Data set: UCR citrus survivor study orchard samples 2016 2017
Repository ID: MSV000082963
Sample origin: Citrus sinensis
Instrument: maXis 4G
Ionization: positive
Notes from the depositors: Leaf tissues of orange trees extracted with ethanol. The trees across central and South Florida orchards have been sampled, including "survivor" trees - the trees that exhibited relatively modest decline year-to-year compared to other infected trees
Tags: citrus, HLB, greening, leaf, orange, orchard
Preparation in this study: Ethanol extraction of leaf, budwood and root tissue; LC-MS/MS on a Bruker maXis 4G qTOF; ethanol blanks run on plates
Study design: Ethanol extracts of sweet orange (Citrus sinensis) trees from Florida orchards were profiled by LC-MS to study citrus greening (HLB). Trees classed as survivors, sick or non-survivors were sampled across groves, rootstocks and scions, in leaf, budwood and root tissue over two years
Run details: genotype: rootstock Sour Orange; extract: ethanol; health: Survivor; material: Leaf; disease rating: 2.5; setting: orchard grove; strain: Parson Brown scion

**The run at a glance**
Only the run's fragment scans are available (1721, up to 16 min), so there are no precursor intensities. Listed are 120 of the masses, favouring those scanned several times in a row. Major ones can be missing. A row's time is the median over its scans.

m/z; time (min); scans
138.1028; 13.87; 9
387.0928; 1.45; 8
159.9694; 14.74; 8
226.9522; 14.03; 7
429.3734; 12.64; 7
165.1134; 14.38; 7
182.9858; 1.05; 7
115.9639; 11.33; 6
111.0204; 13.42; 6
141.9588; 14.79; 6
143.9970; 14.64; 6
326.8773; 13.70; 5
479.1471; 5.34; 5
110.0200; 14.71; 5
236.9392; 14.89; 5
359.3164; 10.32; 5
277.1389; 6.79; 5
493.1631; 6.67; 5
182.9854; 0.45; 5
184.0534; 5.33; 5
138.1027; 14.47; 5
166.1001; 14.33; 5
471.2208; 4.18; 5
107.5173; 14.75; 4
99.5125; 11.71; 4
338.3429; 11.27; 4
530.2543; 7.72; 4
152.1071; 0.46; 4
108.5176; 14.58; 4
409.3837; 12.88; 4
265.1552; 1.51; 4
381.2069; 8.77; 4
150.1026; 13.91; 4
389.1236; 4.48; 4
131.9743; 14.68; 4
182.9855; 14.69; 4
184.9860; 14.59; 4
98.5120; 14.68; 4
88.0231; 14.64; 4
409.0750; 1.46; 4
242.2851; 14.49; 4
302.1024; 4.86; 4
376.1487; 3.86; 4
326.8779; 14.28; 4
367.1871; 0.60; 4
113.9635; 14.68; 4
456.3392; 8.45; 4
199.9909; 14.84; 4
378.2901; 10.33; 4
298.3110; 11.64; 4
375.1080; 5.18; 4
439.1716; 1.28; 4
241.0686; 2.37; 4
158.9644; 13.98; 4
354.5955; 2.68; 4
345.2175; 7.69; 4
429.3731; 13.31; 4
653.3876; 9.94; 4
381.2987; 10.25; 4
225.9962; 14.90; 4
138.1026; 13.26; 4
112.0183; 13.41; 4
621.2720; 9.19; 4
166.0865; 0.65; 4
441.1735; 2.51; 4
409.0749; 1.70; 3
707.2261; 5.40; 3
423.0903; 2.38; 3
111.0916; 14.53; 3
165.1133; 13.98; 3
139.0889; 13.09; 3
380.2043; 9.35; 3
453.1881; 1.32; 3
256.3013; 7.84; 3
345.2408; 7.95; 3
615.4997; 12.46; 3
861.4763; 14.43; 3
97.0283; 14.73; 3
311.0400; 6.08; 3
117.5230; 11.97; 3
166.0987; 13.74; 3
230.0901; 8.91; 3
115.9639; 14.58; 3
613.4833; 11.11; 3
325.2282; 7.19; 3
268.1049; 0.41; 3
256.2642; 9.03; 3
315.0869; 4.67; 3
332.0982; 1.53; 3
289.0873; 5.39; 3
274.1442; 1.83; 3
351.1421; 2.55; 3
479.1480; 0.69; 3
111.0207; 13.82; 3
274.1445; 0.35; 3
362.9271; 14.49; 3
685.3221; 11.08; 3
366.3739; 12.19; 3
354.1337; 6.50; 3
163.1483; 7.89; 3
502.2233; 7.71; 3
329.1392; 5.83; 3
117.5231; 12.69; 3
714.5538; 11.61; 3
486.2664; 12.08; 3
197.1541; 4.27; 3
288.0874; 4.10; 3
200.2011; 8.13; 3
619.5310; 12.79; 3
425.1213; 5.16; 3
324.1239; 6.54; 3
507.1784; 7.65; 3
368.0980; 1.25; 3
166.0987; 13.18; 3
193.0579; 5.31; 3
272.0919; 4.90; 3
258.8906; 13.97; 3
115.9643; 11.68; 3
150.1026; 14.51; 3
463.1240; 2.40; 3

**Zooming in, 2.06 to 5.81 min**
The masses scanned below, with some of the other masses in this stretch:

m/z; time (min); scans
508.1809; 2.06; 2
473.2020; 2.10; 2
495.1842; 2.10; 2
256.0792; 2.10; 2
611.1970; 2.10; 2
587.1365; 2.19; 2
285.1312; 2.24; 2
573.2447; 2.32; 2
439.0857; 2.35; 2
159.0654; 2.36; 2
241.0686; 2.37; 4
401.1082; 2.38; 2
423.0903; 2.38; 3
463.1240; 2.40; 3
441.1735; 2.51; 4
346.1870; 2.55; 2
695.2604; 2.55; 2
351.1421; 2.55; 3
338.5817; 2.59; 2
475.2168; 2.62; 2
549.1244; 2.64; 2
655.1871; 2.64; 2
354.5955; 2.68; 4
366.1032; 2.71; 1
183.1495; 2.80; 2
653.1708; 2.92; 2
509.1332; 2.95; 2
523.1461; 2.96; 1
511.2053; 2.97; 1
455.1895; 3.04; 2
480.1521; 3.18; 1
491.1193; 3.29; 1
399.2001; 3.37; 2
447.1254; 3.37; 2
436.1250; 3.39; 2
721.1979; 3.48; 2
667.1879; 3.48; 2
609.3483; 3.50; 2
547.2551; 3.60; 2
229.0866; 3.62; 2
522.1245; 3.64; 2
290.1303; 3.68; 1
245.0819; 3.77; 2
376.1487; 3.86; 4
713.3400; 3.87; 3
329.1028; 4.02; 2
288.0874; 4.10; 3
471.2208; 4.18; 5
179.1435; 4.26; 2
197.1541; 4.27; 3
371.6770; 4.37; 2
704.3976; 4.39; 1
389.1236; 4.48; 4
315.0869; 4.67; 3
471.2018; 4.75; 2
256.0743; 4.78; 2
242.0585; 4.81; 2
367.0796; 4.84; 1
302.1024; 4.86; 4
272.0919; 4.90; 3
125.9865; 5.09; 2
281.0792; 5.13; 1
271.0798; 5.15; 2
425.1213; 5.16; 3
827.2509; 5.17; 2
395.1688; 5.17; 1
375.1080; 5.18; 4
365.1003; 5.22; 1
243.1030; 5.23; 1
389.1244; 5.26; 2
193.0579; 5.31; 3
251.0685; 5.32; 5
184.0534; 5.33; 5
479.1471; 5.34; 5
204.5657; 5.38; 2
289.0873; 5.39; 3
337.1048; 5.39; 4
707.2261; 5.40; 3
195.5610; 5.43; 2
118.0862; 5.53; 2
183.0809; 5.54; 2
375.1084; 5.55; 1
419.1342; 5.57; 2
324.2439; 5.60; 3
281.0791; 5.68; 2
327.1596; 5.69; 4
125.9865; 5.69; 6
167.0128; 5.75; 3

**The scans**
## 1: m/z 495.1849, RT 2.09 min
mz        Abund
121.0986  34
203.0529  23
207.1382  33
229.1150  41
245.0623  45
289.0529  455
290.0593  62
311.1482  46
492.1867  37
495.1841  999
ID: Likely formula C22H32O11 ([M+Na]+, ion C22H32NaO11+).
Peak formulas, by exact mass: m/z 203.0529 C6H12NaO6+ | m/z 207.1382 C13H19O2+ | m/z 245.0623 C8H14NaO7+ | m/z 495.1841 C22H32NaO11+ precursor

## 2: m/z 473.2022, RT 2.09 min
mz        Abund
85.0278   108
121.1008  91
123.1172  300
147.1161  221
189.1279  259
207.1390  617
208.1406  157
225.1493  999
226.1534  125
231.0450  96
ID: Appears at about the same time as scan 1, and the two masses fit one molecule, C22H32O11, as [M+Na]+ there and [M+H]+ here. That would make the ion C22H33O11+.
Peak formulas, by exact mass: m/z 85.0278 C4H5O2+ | m/z 121.1008 C9H13+ | m/z 123.1172 C9H15+ | m/z 147.1161 C11H15+ | m/z 189.1279 C13H17O+ | m/z 207.1390 C13H19O2+ | m/z 225.1493 C13H21O3+

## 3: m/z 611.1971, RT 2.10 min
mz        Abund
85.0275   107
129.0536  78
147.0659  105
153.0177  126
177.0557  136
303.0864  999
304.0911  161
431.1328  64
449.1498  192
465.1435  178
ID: Formula C28H34O15, ion [M+H]+. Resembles Hesperidin (C1(O)C(OCC2OC(Oc3cc(O)c4c(c3)OC(c3ccc(OC)c(O)c3)CC4=O)C(O)C(O)C2O)OC(C)C(O)C1O) but not peak for peak; possibly an isomer. The spectrum does not separate it from 7-[(2-O-alpha-L-Rhamnopyranosyl-beta-D-glucopyranosyl)oxy]-4',5-dihydroxy-3'-methoxyflavanone (COc1cc(C2CC(=O)c3c(O)cc(OC4OC(CO)C(O)C(O)C4OC4OC(C)C(O)C(O)C4O)cc3O2)ccc1O). (Flavonoids).
Peak formulas, by exact mass: m/z 85.0275 C4H5O2+ | m/z 129.0536 C6H9O3+ | m/z 147.0659 C6H11O4+ | m/z 153.0177 C7H5O4+ | m/z 177.0557 C10H9O3+ | m/z 303.0864 C16H15O6+ | m/z 431.1328 C22H23O9+ loss of C6H12O6

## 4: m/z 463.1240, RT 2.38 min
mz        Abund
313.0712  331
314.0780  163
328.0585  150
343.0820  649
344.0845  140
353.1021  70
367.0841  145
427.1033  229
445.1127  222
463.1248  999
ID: Ion formula C22H23O11+; adduct and structure open. Likely class: Flavonoids.
Peak formulas, by exact mass: m/z 313.0712 C17H13O6+ loss of C5H10O5 | m/z 343.0820 C18H15O7+ loss of C4H8O4 | m/z 353.1021 C20H17O6+ loss of C2H6O5 | m/z 427.1033 C22H19O9+ loss of 2 H2O | m/z 445.1127 C22H21O10+ loss of H2O | m/z 463.1248 C22H23O11+ precursor

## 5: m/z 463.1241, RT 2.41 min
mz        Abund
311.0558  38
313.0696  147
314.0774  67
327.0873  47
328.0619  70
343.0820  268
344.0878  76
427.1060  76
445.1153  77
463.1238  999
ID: Ion formula C22H23O11+; adduct and structure open. Likely class: Flavonoids.
Peak formulas, by exact mass: m/z 311.0558 C17H11O6+ loss of C5H12O5 | m/z 313.0696 C17H13O6+ loss of C5H10O5 | m/z 327.0873 C18H15O6+ loss of C4H8O5 | m/z 343.0820 C18H15O7+ loss of C4H8O4 | m/z 445.1153 C22H21O10+ loss of H2O | m/z 463.1238 C22H23O11+ precursor

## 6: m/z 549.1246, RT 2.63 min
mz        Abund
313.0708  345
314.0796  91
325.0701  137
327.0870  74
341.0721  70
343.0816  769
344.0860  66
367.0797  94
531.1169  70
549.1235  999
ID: Likely formula C25H24O14 ([M+H]+, ion C25H25O14+).
Peak formulas, by exact mass: m/z 313.0708 C17H13O6+ | m/z 325.0701 C18H13O6+ | m/z 327.0870 C18H15O6+ | m/z 341.0721 C11H17O12+ | m/z 343.0816 C18H15O7+ | m/z 367.0797 C20H15O7+ loss of C5H10O7 | m/z 531.1169 C25H23O13+ loss of H2O | m/z 549.1235 C25H25O14+ precursor

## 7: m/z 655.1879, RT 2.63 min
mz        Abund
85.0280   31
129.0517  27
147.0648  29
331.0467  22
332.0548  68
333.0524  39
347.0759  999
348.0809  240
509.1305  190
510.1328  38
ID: Ion formula C29H35O17+; adduct and structure open. Likely class: Flavonoids.
Peak formulas, by exact mass: m/z 347.0759 C17H15O8+ | m/z 509.1305 C23H25O13+ loss of C6H10O4

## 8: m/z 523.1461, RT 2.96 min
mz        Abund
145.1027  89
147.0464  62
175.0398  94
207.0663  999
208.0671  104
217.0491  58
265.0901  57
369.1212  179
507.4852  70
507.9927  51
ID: Tentative composition C24H27O13+.
Peak formulas, by exact mass: m/z 175.0398 C10H7O3+ | m/z 207.0663 C11H11O4+ | m/z 217.0491 C12H9O4+ | m/z 265.0901 C10H17O8+

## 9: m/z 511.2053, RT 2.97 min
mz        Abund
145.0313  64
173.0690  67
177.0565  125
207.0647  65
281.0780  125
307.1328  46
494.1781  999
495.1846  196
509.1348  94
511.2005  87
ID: Mass differences fit NH3 to 494.1781. Formula candidates: C25H30F3N2O6+, score 0.22. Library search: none.

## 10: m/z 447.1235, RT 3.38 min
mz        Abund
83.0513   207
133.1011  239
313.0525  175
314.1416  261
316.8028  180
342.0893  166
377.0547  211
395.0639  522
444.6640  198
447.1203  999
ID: Small ions: 133.1011 C10H13+. Formula: undetermined. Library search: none.

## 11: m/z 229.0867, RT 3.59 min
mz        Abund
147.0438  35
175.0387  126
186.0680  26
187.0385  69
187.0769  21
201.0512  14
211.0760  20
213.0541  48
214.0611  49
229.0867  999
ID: Ion formula C14H13O3+; adduct and structure open.
Peak formulas, by exact mass: m/z 147.0438 C9H7O2+ loss of C5H6O | m/z 175.0387 C10H7O3+ loss of C4H6 | m/z 187.0385 C11H7O3+ loss of C3H6 | m/z 211.0760 C14H11O2+ loss of H2O | m/z 213.0541 C13H9O3+ loss of CH4 | m/z 229.0867 C14H13O3+ precursor

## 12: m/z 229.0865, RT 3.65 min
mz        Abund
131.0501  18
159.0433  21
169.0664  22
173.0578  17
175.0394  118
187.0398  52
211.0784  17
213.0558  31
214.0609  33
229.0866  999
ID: Likely formula C14H12O3 ([M+H]+, ion C14H13O3+).
Structure candidates for C14H12O3 [M+H]+, most likely first: 0.18 Seselin, CC1(C)C=Cc2c(ccc3ccc(=O)oc23)O1 | 0.11 Xanthyletin, CC1(C)C=Cc2cc3ccc(=O)oc3cc2O1 | 0.71 not listed
Peak formulas, by exact mass: m/z 131.0501 C9H7O+ loss of C5H6O2 | m/z 159.0433 C10H7O2+ loss of C4H6O | m/z 175.0394 C10H7O3+ loss of C4H6 | m/z 187.0398 C11H7O3+ loss of C3H6 | m/z 213.0558 C13H9O3+ loss of CH4 | m/z 229.0866 C14H13O3+ precursor

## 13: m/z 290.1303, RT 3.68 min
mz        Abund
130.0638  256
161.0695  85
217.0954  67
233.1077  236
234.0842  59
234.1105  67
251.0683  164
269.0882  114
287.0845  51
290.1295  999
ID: Tentative composition C18H16N3O+. This scan alone may not settle the call.

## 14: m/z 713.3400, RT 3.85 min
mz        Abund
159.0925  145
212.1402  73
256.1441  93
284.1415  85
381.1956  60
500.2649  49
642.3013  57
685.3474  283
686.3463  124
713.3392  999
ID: Likely formula C37H44N8O7 ([M+H]+, ion C37H45N8O7+). Likely class: Carboxylic acids and derivatives.
Structure candidates for C37H44N8O7 [M+H]+, most likely first: 0.21 CC1NC(=O)CNC(=O)CNC(=O)C(Cc2ccccc2)NC(=O)C(Cc2c[nH]c3ccccc23)NC(=O)C2CCCN2C(=O)C2CCCN2C1=O (in silico) | 0.79 not listed
Peak formulas, by exact mass: m/z 159.0925 C10H11N2+ | m/z 256.1441 C15H18N3O+ | m/z 284.1415 C21H18N+ | m/z 642.3013 C34H40N7O6+ loss of C3H5NO | m/z 685.3474 C36H45N8O6+ loss of CO | m/z 713.3392 C37H45N8O7+ precursor

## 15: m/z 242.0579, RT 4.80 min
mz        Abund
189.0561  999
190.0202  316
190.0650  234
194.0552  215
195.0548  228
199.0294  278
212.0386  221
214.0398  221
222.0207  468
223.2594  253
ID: Mass differences fit CH4S to 194.0552. Formula: undetermined. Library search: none.

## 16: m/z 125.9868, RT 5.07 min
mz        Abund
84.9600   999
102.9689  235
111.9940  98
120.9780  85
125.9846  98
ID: Likely calcium adduct ion: CaC3H4NO2+.

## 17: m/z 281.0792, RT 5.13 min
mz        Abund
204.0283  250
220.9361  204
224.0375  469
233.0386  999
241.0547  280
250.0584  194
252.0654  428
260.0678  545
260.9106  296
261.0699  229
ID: Tentative composition C15H14NaO4+. This ion alone may not settle the call. Some main peaks are unassigned, so the spectrum may be mixed.

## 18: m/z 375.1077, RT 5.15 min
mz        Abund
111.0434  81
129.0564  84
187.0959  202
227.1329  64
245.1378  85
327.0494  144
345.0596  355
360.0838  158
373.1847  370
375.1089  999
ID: Likely formula C19H18O8 ([M+H]+, ion C19H19O8+).

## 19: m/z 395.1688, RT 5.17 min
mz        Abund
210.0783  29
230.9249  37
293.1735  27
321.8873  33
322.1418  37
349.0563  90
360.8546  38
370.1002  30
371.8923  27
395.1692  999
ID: Ion formula C18H28NaO8+; adduct and structure open. This ion alone may not settle the call.

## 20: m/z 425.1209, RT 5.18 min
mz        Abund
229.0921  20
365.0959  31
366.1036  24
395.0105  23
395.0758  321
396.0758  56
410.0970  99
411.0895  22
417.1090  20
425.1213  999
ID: Likely formula C21H22O8 ([M+Na]+, ion C21H22NaO8+). Likely class: Flavonoids.
Peak formulas, by exact mass: m/z 365.0959 C19H18NaO6+ loss of C2H4O2 | m/z 395.0758 C19H16NaO8+ loss of C2H6 | m/z 425.1213 C21H22NaO8+ precursor

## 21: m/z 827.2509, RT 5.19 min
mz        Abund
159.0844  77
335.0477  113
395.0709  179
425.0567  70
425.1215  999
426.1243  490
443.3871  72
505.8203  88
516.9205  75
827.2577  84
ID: Comes out with scan 20, and together they fit one molecule, C21H22O8, as [M+Na]+ there and [2M+Na]+ here. So this ion is probably C42H44NaO16+.

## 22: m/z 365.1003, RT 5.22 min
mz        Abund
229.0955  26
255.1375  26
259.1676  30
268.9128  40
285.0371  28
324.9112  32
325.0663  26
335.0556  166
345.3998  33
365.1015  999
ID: Ion formula C19H18NaO6+; adduct and structure open. This scan alone may not settle the call.

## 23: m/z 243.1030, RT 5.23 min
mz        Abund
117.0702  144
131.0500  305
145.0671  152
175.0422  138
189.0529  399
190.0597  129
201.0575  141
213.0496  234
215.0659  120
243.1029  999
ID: Tentative composition C15H15O3+.

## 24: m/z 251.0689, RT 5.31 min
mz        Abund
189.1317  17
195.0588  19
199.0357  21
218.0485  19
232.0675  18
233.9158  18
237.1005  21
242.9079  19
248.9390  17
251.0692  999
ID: Tentative composition C14H12NaO3+. This scan alone may not settle the call.

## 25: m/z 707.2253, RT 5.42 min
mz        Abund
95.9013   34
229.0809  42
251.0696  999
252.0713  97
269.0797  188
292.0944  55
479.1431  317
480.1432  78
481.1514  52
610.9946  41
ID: Tentative composition C42H36NaO9+.

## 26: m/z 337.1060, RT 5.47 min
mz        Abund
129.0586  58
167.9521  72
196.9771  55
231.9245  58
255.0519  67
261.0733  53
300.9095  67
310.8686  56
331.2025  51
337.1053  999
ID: Tentative composition C18H18NaO5+. This ion alone may not settle the call.

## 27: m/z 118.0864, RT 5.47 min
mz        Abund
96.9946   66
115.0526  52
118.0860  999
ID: Tentative composition C5H12NO2+.

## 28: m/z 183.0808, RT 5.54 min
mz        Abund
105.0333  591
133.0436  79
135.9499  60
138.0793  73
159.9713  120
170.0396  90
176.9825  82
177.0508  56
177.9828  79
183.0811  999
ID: Tentatively Benzophenone, O=C(c1ccccc1)c1ccccc1 or a related isomer (C13H10O, [M+H]+). Likely class: Benzene and substituted derivatives.
Structure candidates for C13H10O [M+H]+, most likely first: 0.44 Benzophenone, O=C(c1ccccc1)c1ccccc1 | 0.03 Atractylodin, CC=CC#CC#CC=Cc1ccco1 | 0.53 not listed
Peak formulas, by exact mass: m/z 105.0333 C7H5O+ loss of C6H6 | m/z 183.0811 C13H11O+ precursor

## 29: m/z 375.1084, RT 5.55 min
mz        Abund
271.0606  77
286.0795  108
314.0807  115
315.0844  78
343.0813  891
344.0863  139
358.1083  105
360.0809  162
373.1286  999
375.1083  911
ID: Likely formula C19H18O8 ([M+H]+, ion C19H19O8+).

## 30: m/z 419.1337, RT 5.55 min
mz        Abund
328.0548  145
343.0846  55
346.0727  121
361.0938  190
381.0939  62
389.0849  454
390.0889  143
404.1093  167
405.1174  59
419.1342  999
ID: Tentatively 7-Hydroxy-3,3',4',5,6,8-hexamethoxyflavone, COc1ccc(-c2oc3c(OC)c(O)c(OC)c(OC)c3c(=O)c2OC)cc1OC or a related isomer (C21H22O9, [M+H]+). Likely class: Flavonoids.
Peak formulas, by exact mass: m/z 361.0938 C18H17O8+ loss of C3H6O | m/z 389.0849 C19H17O9+ loss of C2H6 | m/z 405.1174 C20H21O9+ loss of CH2 | m/z 419.1342 C21H23O9+ precursor

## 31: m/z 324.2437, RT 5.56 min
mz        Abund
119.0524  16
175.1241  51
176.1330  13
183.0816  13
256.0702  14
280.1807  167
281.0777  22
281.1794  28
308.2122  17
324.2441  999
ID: Likely 4-[4-(diethylamino)benzenecarboximidoyl]-N,N-diethylaniline, CCN(CC)c1ccc(C(=N)c2ccc(N(CC)CC)cc2)cc1 (C21H29N3, [M+H]+).
Structure candidates for C21H29N3 [M+H]+, most likely first: 0.71 4-[4-(diethylamino)benzenecarboximidoyl]-N,N-diethylaniline, CCN(CC)c1ccc(C(=N)c2ccc(N(CC)CC)cc2)cc1 | 0.29 not listed
Peak formulas, by exact mass: m/z 175.1241 C11H15N2+ (*C(=N)c1ccc(N(CC)CC)cc1) | m/z 280.1807 C18H22N3+ loss of C3H8 | m/z 308.2122 C20H26N3+ loss of CH4 | m/z 324.2441 C21H30N3+ precursor

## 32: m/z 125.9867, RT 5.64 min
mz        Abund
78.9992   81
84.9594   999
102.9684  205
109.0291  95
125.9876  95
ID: Likely inorganic or metal-containing ion.

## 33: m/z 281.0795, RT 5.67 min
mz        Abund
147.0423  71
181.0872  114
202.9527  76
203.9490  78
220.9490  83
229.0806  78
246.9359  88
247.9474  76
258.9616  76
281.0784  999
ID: Tentative composition C15H14NaO4+. This scan alone may not settle the call.

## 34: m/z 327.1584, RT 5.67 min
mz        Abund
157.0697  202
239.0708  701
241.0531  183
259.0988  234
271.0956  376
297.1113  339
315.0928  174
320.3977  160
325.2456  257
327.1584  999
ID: Tentative composition C20H23O4+.

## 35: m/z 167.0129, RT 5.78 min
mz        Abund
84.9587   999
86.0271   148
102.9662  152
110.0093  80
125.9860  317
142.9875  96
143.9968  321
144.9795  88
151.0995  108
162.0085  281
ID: Likely inorganic or metal-containing ion.

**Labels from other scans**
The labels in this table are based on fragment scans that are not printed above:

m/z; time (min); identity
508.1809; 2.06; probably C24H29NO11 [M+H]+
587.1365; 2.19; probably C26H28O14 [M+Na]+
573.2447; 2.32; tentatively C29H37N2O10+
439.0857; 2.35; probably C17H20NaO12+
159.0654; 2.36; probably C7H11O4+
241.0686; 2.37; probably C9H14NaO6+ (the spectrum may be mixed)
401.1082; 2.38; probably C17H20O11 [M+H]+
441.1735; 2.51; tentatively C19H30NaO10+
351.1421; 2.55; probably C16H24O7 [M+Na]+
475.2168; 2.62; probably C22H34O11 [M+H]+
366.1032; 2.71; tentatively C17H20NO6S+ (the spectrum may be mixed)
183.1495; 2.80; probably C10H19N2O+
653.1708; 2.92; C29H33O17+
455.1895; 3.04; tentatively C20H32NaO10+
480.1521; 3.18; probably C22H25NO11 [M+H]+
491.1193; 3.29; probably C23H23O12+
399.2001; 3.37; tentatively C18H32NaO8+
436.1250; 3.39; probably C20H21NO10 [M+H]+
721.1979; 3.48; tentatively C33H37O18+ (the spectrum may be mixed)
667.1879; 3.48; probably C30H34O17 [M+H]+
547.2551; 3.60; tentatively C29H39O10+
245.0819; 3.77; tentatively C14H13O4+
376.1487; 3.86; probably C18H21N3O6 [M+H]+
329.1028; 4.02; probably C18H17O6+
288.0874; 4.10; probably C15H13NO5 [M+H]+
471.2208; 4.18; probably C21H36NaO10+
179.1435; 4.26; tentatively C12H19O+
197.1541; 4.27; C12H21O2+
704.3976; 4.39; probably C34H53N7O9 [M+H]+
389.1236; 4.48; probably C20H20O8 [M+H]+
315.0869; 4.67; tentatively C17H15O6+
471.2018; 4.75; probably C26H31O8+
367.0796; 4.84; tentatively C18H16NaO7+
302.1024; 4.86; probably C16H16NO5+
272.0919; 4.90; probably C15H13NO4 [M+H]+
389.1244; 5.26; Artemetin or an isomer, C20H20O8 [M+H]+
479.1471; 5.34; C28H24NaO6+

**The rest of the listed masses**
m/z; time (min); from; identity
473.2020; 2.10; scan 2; probably C22H32O11 [M+H]+
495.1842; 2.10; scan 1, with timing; probably [M+Na]+ of the molecule that gives 473.2020 (C22H32O11)
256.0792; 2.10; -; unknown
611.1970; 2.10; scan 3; tentatively Hesperidin or an isomer, C28H34O15 [M+H]+
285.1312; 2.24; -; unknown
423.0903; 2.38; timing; probably [M+Na]+ of the molecule that gives 401.1082 (C17H20O11)
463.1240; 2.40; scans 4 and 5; C22H23O11+
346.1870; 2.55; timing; probably [M+NH4]+ of the molecule that gives 351.1421 (C16H24O7)
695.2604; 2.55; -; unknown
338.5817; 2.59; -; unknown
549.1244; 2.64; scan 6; probably C25H24O14 [M+H]+
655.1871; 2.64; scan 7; C29H35O17+
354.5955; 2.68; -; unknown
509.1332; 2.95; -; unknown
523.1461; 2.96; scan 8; tentatively C24H27O13+
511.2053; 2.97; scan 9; unknown
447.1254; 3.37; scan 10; unknown
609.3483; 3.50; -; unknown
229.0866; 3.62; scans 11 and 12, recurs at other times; probably C14H12O3 [M+H]+ (perhaps background, or a peak's tail)
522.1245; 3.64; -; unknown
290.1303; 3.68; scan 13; tentatively C18H16N3O+
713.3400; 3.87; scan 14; probably C37H44N8O7 [M+H]+
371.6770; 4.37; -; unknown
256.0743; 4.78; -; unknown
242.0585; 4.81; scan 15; unknown
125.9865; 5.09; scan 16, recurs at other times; probably a calcium adduct ion (perhaps background, or a peak's tail)
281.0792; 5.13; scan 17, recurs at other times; tentatively C15H14NaO4+ (the spectrum may be mixed) (perhaps background, or a peak's tail)
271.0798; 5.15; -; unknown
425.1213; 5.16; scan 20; probably C21H22O8 [M+Na]+
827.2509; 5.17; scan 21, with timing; probably [2M+Na]+ of the molecule that gives 425.1213 (C21H22O8)
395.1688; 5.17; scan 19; probably C18H28NaO8+
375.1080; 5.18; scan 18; probably C19H18O8 [M+H]+
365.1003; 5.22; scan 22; probably C19H18NaO6+
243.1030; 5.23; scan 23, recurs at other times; tentatively C15H15O3+ (perhaps background, or a peak's tail)
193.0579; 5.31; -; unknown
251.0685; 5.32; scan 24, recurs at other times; tentatively C14H12NaO3+ (perhaps background, or a peak's tail)
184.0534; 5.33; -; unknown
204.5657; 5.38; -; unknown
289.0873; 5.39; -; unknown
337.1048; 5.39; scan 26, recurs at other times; tentatively C18H18NaO5+ (perhaps background, or a peak's tail)
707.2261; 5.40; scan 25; tentatively C42H36NaO9+
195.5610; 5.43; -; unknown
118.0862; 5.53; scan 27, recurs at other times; tentatively C5H12NO2+ (perhaps background, or a peak's tail)
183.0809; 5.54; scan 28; tentatively Benzophenone or an isomer, C13H10O [M+H]+, usually a lab contaminant
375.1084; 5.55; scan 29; probably C19H18O8 [M+H]+
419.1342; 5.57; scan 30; tentatively 7-Hydroxy-3,3',4',5,6,8-hexamethoxyflavone or an isomer, C21H22O9 [M+H]+
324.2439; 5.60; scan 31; likely 4-[4-(diethylamino)benzenecarboximidoyl]-N,N-diethylaniline, C21H29N3 [M+H]+, usually a lab contaminant
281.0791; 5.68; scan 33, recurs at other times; tentatively C15H14NaO4+ (perhaps background, or a peak's tail)
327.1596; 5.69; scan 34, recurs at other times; tentatively C20H23O4+ (perhaps background, or a peak's tail)
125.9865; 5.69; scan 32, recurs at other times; probably an inorganic or metal-containing ion (perhaps background, or a peak's tail)
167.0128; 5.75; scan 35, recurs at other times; probably an inorganic or metal-containing ion (perhaps background, or a peak's tail)

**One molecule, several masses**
- At 2.10 min, 2 masses probably come from one molecule, C22H32O11: 473.2020 [M+H]+ and 495.1842 [M+Na]+.
- At 2.38 min, 2 masses probably come from one molecule, C17H20O11: 401.1082 [M+H]+ and 423.0903 [M+Na]+.
- At 2.55 min, 2 masses probably come from one molecule, C16H24O7: 351.1421 [M+Na]+ and 346.1870 [M+NH4]+.
- At 5.16 min, 2 masses probably come from one molecule, C21H22O8: 425.1213 [M+Na]+ and 827.2509 [2M+Na]+.